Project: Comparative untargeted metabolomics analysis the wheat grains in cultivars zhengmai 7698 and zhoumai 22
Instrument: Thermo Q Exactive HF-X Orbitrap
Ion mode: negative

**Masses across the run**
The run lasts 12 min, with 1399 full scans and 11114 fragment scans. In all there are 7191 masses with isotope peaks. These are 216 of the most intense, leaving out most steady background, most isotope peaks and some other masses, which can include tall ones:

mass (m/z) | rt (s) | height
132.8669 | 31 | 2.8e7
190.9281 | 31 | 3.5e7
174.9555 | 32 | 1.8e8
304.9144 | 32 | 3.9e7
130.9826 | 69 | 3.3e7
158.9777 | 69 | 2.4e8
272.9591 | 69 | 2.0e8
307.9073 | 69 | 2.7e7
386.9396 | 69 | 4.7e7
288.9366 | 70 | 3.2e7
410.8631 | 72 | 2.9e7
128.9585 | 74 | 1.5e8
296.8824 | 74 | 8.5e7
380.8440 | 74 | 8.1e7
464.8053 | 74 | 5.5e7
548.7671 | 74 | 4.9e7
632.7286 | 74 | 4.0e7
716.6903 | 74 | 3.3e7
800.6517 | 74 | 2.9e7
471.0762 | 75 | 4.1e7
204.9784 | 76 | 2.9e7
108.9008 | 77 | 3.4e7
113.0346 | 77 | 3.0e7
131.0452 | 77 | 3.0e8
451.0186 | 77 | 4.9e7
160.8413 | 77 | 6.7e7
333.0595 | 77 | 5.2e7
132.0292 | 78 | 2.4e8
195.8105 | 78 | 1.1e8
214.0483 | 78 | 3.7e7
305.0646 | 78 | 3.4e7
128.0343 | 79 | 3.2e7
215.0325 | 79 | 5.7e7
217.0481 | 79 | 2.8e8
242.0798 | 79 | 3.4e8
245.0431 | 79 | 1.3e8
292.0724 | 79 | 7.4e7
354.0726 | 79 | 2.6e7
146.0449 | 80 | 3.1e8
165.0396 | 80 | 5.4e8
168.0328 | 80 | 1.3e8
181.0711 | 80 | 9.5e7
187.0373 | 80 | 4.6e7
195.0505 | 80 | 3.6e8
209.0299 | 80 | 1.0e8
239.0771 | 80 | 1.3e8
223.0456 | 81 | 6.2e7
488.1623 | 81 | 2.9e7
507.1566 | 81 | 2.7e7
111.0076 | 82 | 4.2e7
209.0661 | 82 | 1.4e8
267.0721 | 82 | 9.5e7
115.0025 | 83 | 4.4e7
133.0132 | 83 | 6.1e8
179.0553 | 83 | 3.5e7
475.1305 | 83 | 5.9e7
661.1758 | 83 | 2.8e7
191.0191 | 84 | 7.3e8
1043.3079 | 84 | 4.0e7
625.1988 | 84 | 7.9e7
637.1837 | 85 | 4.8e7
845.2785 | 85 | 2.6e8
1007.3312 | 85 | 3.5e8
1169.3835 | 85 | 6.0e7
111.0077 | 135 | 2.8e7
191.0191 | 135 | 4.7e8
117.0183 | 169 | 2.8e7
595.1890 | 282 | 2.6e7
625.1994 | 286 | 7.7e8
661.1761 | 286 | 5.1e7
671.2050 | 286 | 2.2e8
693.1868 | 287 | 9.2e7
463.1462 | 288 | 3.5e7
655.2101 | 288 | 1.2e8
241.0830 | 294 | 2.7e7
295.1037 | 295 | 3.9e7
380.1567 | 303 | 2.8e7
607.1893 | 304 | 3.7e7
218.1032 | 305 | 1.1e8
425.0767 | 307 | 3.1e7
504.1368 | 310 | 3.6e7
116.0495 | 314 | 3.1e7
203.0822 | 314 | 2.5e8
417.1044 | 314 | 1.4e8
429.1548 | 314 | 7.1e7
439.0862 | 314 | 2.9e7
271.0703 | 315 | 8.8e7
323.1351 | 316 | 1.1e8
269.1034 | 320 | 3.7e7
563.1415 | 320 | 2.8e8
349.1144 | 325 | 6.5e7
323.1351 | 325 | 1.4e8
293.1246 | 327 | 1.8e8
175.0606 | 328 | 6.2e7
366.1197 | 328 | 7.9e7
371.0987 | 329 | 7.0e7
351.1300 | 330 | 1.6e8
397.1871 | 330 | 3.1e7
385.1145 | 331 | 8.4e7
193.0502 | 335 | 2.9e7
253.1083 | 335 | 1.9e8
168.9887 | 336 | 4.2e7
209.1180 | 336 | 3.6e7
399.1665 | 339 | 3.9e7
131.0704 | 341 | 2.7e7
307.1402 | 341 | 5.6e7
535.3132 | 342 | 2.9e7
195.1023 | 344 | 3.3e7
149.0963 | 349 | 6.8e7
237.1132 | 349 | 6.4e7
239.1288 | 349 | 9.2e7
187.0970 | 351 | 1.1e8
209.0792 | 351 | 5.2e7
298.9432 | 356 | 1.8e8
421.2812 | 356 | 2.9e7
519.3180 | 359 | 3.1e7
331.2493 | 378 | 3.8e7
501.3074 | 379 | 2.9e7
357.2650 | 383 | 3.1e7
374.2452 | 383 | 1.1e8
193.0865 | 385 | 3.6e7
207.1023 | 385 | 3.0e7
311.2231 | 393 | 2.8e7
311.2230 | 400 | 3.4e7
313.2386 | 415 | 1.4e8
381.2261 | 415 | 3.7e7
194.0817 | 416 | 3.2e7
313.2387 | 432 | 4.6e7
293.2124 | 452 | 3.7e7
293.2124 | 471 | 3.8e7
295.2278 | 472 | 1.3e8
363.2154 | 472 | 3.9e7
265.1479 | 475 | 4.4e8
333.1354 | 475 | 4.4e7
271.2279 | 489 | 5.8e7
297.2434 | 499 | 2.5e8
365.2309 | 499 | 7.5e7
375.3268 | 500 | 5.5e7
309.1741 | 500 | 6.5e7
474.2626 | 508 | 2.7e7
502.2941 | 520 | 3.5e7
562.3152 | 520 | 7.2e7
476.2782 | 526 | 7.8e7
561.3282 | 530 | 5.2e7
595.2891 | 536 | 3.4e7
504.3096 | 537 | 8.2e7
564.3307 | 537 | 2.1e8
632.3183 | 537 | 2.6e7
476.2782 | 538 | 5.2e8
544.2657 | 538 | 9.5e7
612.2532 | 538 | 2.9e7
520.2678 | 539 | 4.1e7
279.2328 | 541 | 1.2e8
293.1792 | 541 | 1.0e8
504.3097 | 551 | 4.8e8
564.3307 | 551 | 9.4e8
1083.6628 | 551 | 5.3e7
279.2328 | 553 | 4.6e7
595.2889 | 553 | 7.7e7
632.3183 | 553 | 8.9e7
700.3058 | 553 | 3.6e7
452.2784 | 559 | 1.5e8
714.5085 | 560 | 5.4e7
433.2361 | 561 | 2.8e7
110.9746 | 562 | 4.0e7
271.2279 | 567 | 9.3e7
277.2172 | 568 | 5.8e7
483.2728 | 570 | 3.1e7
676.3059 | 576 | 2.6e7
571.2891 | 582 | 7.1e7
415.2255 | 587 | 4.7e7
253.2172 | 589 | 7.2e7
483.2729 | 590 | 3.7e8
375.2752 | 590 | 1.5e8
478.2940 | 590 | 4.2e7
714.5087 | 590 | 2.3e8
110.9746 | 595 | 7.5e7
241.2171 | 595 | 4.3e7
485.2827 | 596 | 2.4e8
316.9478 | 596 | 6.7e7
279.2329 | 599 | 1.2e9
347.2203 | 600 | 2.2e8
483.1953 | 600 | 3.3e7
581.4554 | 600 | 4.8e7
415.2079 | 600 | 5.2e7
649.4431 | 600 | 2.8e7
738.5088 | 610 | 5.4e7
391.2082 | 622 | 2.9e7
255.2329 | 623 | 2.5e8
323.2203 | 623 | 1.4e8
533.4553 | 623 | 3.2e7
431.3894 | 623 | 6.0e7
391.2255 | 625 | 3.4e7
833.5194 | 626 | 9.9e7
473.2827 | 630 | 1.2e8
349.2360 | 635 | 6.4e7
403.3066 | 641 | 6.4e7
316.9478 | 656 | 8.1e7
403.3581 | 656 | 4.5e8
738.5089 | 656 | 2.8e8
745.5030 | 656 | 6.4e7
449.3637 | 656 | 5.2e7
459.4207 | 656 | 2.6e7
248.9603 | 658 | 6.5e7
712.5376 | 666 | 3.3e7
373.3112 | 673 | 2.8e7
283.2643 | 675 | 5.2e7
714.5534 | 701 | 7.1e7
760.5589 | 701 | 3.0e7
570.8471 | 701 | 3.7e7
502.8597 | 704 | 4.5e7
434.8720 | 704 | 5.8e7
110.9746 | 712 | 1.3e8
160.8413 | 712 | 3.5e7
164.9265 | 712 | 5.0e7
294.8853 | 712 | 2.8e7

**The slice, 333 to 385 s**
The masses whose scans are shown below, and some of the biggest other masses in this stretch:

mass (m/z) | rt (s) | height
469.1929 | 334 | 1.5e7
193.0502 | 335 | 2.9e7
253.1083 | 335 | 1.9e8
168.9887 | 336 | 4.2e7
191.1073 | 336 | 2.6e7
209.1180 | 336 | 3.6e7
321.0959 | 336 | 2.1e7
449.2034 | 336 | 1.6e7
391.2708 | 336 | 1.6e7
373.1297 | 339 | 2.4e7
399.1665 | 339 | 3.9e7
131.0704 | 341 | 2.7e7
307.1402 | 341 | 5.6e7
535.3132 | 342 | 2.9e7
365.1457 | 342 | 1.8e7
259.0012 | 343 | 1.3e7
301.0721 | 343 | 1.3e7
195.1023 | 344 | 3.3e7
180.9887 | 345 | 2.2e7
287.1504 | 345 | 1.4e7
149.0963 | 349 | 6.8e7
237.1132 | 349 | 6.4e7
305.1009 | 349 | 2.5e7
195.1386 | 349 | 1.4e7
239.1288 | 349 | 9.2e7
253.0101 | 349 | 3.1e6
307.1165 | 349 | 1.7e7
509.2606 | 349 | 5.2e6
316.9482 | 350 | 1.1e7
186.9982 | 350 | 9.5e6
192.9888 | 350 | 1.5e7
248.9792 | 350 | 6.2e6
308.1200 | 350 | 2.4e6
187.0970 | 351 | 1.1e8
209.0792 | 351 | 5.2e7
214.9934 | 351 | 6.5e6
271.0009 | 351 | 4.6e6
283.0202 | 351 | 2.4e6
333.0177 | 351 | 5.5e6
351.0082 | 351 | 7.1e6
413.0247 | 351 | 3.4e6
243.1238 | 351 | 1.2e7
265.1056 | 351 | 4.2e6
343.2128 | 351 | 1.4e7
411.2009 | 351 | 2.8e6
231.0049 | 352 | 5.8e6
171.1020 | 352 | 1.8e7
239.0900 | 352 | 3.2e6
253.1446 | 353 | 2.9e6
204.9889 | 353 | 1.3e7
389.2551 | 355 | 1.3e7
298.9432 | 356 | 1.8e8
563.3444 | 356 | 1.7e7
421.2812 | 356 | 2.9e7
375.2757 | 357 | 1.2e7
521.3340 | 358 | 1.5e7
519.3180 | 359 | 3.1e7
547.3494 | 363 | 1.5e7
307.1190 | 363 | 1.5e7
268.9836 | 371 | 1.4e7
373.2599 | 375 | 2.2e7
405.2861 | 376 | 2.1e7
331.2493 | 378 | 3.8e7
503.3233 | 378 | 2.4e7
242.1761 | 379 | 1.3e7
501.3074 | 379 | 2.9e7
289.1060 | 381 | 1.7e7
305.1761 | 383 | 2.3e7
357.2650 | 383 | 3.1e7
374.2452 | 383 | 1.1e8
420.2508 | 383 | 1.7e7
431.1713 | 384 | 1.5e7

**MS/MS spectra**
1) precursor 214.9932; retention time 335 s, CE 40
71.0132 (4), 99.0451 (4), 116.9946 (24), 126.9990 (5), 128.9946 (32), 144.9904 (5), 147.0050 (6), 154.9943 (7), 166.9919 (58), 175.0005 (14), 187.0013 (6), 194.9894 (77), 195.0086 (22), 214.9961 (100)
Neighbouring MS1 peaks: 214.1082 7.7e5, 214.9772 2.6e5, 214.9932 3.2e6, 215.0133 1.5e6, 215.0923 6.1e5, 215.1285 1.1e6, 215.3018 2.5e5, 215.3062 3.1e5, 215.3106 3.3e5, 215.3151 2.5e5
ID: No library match. No confident formula. The spectrum may be mixed.

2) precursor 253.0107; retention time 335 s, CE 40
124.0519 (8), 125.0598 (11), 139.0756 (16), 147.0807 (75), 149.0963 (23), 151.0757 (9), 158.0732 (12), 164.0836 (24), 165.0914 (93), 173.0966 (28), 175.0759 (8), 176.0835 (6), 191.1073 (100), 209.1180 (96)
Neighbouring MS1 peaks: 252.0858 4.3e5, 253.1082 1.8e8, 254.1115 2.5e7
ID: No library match. No confident formula. The spectrum may be mixed.

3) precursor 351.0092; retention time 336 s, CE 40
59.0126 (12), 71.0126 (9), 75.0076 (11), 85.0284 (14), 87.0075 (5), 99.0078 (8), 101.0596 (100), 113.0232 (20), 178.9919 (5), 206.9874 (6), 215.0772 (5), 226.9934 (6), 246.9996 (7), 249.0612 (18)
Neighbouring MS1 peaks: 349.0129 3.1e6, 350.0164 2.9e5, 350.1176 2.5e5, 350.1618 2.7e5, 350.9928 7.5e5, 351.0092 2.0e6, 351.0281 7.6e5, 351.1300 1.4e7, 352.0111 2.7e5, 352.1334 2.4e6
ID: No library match. No confident formula. The spectrum may be mixed.

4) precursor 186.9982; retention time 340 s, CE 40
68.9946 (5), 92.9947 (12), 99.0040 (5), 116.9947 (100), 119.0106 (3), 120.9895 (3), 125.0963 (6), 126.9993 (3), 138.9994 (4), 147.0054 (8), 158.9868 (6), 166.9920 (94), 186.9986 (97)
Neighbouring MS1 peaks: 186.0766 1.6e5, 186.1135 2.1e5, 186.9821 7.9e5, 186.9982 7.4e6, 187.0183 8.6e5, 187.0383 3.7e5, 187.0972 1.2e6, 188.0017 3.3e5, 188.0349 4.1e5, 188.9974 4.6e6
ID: Ion formula probably C6HF6-. (p = 0.80).
Peaks:
- 186.9986 = precursor
- 166.9920 = C6F5- (HF lost)
- 116.9947 = C5F3- (CHF3 lost)
- 99.0040 = C5HF2- (CF4 lost)
- 92.9947 = C3F3- (C3HF3 lost)
- 68.9946 = CF3- (C5HF3 lost)

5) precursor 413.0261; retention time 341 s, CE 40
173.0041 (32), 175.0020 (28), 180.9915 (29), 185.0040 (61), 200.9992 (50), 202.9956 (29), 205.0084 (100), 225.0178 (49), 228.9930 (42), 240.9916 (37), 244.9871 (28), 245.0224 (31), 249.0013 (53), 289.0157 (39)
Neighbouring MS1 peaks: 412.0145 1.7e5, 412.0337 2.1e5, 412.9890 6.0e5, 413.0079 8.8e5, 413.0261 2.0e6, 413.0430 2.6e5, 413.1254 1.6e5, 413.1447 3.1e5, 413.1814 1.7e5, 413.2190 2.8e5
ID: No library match. Formula candidates: C10H15N4O10P2-, score 0.17. The spectrum may be mixed.

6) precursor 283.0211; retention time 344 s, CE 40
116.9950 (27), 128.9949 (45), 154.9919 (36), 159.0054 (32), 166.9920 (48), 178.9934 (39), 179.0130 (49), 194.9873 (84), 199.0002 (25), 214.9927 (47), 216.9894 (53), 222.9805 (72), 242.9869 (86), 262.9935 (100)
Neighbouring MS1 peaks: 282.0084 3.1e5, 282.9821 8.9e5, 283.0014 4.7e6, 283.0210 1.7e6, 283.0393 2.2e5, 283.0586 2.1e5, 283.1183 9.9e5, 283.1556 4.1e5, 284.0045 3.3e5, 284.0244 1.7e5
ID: Ion formula probably C8H6F7O3-. (p = 0.56) The spectrum may be mixed.
Peaks:
- 242.9869 = C5H2F7O3- (C3H4 lost)
- 199.0002 = C6H3F4O3- (C2H3F3 lost)
- 194.9873 = C4HF6O2- (C4H5FO lost)
- 179.0130 = C4H4F5O2- (C4H2F2O lost)
- 159.0054 = C4H3F4O2- (C4H3F3O lost)
- 116.9950 = C5F3-

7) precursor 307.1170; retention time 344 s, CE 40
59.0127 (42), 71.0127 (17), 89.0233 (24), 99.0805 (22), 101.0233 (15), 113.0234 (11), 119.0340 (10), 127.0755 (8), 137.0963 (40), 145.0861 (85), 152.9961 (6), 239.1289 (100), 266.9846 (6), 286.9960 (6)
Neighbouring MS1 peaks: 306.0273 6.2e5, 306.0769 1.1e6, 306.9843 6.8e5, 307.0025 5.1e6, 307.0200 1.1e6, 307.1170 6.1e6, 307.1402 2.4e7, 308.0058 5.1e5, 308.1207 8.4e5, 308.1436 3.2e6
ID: Likely formula C13H20O4 ([M-H+HCOONa]-, ion C14H20NaO6-). Another ion of the same compound would help confirm this. (p = 0.86) The spectrum may be mixed.
Peaks:
- 145.0861 = C7H13O3- (C7H7NaO3 lost)
- 137.0963 = C9H13O- (C5H7NaO5 lost)
- 127.0755 = C7H11O2- (C7H9NaO4 lost)
- 119.0340 = C4H7O4- (C10H13NaO2 lost)
- 113.0234 = C5H5O3- (C9H15NaO3 lost)
- 101.0233 = C4H5O3-
- 99.0805 = C6H11O-
- 89.0233 = C3H5O3-
- 71.0127 = C3H3O2-
- 59.0127 = C2H3O2-

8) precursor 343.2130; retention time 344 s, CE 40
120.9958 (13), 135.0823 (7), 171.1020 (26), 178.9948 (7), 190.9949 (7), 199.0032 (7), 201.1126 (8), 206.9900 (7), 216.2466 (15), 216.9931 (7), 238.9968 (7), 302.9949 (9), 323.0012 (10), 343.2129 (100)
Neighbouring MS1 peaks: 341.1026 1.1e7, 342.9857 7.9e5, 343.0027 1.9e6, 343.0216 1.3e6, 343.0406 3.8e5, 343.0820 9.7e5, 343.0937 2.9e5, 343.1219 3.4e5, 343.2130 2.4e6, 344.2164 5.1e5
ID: The ion at 171.1020 would be the monomer if this is a proton-bound dimer. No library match. No confident formula. The spectrum may be mixed.

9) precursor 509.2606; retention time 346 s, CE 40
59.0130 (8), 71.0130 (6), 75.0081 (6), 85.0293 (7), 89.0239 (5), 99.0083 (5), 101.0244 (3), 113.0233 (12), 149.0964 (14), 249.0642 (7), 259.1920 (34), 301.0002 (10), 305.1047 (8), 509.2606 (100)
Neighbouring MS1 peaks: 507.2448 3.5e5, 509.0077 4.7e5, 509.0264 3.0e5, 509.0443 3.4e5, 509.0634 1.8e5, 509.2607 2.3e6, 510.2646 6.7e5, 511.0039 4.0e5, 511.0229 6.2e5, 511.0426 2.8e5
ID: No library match. No confident formula.

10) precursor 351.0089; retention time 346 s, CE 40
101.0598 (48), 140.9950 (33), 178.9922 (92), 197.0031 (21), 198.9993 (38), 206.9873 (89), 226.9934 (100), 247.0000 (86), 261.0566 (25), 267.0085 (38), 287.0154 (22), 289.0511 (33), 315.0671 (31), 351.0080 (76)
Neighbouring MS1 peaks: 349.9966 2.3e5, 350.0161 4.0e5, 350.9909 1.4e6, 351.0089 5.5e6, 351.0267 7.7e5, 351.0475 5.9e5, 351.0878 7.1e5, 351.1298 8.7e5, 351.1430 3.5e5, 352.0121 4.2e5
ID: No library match. No confident formula.

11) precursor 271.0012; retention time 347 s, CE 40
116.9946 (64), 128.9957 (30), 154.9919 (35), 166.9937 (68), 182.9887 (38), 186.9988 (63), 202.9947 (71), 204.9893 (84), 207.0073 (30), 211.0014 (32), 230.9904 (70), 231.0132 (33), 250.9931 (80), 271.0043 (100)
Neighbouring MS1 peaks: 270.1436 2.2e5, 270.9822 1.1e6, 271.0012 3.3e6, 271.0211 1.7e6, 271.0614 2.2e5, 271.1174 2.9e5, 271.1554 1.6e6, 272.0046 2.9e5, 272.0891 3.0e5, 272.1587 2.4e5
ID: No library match. No confident formula. Neutral losses: HF to 250.9931. The spectrum may be mixed.

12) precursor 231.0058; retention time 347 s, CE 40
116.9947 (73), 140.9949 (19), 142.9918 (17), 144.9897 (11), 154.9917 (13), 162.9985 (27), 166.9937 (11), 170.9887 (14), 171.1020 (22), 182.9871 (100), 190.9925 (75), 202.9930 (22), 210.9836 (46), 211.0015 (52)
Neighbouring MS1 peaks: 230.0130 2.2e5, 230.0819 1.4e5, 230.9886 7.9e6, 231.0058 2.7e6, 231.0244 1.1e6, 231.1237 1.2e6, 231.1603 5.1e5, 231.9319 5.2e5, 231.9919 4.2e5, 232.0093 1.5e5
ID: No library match. No confident formula. The spectrum may be mixed.

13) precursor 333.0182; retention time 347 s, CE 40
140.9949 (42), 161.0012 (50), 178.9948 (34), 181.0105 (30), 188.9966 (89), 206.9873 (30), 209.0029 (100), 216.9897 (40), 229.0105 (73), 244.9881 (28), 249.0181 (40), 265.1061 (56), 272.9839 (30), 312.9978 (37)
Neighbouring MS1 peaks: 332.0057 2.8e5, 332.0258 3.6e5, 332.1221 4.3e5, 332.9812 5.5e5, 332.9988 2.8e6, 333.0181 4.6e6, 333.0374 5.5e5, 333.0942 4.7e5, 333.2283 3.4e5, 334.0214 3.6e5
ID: Likely cobalt adduct ion: CoC7H18N2O7S-. (p = 0.62) The spectrum may be mixed.

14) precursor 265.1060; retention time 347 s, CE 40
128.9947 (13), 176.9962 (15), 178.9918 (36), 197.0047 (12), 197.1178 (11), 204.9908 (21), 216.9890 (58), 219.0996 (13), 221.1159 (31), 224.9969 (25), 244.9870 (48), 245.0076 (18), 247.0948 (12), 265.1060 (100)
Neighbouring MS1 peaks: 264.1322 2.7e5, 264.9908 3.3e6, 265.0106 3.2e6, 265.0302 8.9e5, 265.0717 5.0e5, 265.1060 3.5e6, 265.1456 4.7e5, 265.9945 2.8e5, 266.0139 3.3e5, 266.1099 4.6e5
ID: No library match. No confident formula. The spectrum may be mixed.

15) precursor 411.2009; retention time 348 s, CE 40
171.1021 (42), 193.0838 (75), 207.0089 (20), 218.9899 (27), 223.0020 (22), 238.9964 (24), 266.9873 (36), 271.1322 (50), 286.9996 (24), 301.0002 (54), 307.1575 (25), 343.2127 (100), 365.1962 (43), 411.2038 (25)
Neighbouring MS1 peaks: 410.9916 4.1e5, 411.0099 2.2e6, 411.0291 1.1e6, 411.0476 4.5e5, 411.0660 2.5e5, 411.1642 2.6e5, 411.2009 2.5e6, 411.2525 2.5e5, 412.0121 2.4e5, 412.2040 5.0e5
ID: Ion formula probably C19H32NaO8-. Another ion of the same compound would help confirm this. The spectrum may be mixed.

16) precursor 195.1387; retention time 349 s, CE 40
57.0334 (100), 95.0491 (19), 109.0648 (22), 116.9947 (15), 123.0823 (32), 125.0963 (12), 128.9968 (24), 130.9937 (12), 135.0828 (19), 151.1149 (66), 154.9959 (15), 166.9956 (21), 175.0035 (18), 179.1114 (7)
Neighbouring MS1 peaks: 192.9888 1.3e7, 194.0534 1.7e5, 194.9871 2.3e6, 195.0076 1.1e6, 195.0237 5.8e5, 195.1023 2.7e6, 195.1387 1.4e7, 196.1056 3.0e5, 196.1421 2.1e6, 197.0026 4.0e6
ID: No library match. No confident formula.

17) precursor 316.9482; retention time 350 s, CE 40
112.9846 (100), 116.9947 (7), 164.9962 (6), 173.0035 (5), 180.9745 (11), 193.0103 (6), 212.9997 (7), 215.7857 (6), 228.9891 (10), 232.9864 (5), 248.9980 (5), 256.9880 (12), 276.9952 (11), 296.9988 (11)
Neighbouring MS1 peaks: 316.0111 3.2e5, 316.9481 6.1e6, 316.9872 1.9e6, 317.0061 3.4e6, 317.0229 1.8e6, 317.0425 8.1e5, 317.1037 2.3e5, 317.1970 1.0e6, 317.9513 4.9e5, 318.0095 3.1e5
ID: Likely salt cluster ion: C5HO6F6Na2-. This scan alone may not settle the call. (p = 0.84) The spectrum may be mixed.

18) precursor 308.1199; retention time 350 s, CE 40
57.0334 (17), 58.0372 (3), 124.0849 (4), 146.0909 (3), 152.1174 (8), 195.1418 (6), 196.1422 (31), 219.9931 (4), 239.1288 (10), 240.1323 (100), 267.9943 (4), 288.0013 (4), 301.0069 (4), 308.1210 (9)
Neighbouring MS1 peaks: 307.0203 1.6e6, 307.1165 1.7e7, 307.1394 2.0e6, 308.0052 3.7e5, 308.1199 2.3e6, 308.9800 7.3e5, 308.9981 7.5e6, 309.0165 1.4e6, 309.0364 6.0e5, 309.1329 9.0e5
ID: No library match. No confident formula.

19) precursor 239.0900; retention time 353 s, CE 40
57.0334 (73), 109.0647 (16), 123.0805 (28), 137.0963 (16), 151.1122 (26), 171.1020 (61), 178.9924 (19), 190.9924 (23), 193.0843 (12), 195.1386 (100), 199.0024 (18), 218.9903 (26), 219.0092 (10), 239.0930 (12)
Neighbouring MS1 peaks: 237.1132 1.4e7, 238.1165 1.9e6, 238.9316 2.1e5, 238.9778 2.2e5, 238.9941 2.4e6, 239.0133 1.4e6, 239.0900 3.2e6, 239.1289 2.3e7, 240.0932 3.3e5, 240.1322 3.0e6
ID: Ion formula probably C10H16NaO5-. Another ion of the same compound would help confirm this. (p = 0.84) The spectrum may be mixed.
Peaks:
- 171.1020 = C9H15O3- (CHNaO2 lost)
- 137.0963 = C9H13O- (CH3NaO4 lost)
- 123.0805 = C8H11O- (C2H5NaO4 lost)
- 109.0647 = C7H9O- (C3H7NaO4 lost)
- 57.0334 = C3H5O- (C7H11NaO4 lost)

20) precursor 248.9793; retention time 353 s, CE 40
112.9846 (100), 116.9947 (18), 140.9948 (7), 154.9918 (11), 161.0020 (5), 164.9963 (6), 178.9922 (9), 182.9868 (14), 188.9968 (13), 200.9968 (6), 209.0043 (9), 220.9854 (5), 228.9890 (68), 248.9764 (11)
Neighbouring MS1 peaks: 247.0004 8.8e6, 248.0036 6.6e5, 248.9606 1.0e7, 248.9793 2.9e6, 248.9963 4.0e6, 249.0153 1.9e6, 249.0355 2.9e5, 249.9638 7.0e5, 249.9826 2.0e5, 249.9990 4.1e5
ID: Ion formula probably C7F7O2-. (p = 0.54) The spectrum may be mixed.
Peaks:
- 248.9764 = precursor
- 182.9868 = C6F5O- (CF2O lost)
- 154.9918 = C5F5- (C2F2O2 lost)
- 116.9947 = C5F3- (C2F4O2 lost)
- 112.9846 = C2F3O2- (C5F4 lost)

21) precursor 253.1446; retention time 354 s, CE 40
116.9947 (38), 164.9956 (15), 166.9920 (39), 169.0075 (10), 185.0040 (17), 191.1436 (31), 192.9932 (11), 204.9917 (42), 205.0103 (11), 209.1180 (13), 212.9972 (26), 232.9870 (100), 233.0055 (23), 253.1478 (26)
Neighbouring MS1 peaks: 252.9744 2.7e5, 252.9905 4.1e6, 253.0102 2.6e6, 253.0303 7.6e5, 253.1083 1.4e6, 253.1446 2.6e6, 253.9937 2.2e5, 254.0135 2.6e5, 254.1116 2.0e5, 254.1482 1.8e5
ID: Likely formula C14H22O4 ([M-H]-, ion C14H21O4-). Much of the strong signal is not assigned to this ion. The spectrum may be mixed.

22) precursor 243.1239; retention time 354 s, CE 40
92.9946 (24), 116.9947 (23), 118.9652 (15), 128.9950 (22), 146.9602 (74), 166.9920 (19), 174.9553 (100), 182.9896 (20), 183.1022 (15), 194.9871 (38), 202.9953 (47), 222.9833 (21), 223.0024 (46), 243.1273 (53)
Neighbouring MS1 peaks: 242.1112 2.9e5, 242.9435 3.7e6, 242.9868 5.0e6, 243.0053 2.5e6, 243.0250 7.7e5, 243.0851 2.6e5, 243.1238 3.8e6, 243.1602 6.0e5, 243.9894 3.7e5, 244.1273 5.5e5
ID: Ion formula probably C12H19O5-. Much of the strong signal is not assigned to this ion. The spectrum may be mixed.

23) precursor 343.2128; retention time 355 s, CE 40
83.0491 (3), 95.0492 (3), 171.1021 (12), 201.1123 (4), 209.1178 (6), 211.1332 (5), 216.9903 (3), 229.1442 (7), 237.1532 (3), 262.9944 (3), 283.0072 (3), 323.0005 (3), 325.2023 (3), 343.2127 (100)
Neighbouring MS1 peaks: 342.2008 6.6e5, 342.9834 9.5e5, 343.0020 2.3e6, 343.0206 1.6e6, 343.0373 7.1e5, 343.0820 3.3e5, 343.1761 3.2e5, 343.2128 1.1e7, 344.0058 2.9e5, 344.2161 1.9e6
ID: The ion at 171.1021 would be the monomer if this is a proton-bound dimer. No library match. No confident formula.

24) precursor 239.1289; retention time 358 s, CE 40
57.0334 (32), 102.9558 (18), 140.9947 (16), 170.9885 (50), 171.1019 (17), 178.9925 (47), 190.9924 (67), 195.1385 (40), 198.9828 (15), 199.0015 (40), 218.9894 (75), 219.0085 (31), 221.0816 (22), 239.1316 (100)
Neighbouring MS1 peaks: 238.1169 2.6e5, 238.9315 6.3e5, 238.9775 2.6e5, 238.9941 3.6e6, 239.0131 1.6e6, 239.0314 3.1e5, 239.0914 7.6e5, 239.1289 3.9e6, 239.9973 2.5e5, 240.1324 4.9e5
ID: This mass peaks at the same time as that of scan 7, and together they fit one molecule, C13H20O4, as [M-H+HCOONa]- there and [M-H]- here. Going by this scan only: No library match. No confident formula. Neutral losses: CO2 to 195.1385. The spectrum may be mixed.

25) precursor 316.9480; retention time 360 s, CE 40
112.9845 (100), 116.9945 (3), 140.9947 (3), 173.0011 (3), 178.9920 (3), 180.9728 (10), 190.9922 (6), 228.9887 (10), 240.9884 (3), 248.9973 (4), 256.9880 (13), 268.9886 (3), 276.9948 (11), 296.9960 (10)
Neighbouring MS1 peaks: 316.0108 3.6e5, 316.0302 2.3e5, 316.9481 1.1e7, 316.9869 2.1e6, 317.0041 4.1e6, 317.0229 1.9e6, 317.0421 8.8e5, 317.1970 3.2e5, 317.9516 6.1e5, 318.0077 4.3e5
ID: Likely salt cluster ion: C5HO6F6Na2-. (p = 0.86)

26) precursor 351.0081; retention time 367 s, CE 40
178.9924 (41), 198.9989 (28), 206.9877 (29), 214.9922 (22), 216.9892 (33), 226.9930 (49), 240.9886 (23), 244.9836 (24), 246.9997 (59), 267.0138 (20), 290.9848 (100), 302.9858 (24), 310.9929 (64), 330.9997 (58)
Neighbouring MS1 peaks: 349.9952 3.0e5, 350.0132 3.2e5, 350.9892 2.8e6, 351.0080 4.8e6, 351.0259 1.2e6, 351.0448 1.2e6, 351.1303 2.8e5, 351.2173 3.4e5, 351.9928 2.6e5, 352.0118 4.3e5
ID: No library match. No confident formula. Neutral losses: HF to 330.9997, C2H4O2 to 290.9848. The spectrum may be mixed.

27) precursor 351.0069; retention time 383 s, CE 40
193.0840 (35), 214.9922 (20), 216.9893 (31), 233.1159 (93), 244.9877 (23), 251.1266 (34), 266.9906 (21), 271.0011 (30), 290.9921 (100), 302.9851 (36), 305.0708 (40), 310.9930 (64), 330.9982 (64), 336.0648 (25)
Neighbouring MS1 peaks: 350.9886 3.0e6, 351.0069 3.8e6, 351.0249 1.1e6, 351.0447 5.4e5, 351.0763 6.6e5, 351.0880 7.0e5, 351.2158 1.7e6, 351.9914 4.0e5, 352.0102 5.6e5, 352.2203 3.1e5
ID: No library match. No confident formula. Neutral losses: HF to 330.9982. The spectrum may be mixed.

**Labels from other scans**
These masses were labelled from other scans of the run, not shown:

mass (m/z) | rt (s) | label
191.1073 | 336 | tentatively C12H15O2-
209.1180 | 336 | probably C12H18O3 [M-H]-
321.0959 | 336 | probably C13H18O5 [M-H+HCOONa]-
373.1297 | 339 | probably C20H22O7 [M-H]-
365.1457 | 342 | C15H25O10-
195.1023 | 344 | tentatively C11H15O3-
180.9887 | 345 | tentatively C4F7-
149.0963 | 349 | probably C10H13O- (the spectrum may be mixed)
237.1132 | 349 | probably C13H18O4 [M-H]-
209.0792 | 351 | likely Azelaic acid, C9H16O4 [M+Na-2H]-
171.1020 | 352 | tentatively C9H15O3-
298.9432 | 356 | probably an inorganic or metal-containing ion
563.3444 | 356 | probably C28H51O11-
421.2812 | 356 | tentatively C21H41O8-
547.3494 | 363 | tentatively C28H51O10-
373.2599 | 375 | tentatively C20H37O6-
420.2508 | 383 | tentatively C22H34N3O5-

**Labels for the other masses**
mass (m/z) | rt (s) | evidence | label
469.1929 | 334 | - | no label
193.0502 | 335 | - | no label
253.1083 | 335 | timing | probably [M-H]- of the molecule that gives 321.0959 (C13H18O5)
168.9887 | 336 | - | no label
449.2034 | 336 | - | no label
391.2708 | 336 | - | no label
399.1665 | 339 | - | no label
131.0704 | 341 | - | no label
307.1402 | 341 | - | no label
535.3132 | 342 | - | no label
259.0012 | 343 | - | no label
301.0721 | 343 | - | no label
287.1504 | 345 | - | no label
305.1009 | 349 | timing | probably [M-H+HCOONa]- of the molecule that gives 237.1132 (C13H18O4)
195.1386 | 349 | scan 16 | no label
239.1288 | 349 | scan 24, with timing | probably [M-H]- of the molecule that gives 307.1165 (C13H20O4)
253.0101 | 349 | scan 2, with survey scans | probably an isotope peak of 251.0112
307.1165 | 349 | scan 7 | probably C13H20O4 [M-H+HCOONa]- (the spectrum may be mixed)
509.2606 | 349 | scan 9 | no label
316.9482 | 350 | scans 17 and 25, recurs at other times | probably a salt cluster ion (perhaps background, or a peak's tail)
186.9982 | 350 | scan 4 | tentatively C6HF6-
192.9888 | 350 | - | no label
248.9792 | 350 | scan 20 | tentatively C7F7O2- (the spectrum may be mixed)
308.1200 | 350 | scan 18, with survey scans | probably an isotope peak of 307.1165
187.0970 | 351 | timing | probably [M-H]- of the molecule that gives 209.0792 (likely Azelaic acid)
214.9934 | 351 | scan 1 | no label
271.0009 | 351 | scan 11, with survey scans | probably an isotope peak of 269.0022
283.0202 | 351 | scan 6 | tentatively C8H6F7O3- (the spectrum may be mixed)
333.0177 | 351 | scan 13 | probably a cobalt adduct ion
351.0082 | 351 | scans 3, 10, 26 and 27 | no label
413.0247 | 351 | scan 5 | no label
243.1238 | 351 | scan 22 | tentatively C12H19O5- (the spectrum may be mixed)
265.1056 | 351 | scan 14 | no label
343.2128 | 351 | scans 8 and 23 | no label
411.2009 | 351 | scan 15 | tentatively C19H32NaO8- (the spectrum may be mixed)
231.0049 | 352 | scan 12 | no label
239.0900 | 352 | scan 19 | tentatively C10H16NaO5- (the spectrum may be mixed)
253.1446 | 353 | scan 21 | probably C14H22O4 [M-H]- (the spectrum may be mixed)
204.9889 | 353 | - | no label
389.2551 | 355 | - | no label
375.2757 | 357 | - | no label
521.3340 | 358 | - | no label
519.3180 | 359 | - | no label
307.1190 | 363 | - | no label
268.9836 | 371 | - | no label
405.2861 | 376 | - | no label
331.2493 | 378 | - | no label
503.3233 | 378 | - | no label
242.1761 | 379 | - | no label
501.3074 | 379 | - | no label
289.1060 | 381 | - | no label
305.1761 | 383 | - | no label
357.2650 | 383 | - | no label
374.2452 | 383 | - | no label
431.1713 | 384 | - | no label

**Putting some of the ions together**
- At 336 s, 2 masses probably come from one molecule, C13H18O5: 321.0959 [M-H+HCOONa]- and 253.1083 [M-H]-.
- At 349 s, 2 masses probably come from one molecule, C13H18O4: 237.1132 [M-H]- and 305.1009 [M-H+HCOONa]-.
- At 349 s, 2 masses probably come from one molecule, C13H20O4: 307.1165 [M-H+HCOONa]- and 239.1288 [M-H]-.
- At 351 s, 2 masses probably come from one molecule, likely Azelaic acid (C9H16O4): 209.0792 [M+Na-2H]- and 187.0970 [M-H]-.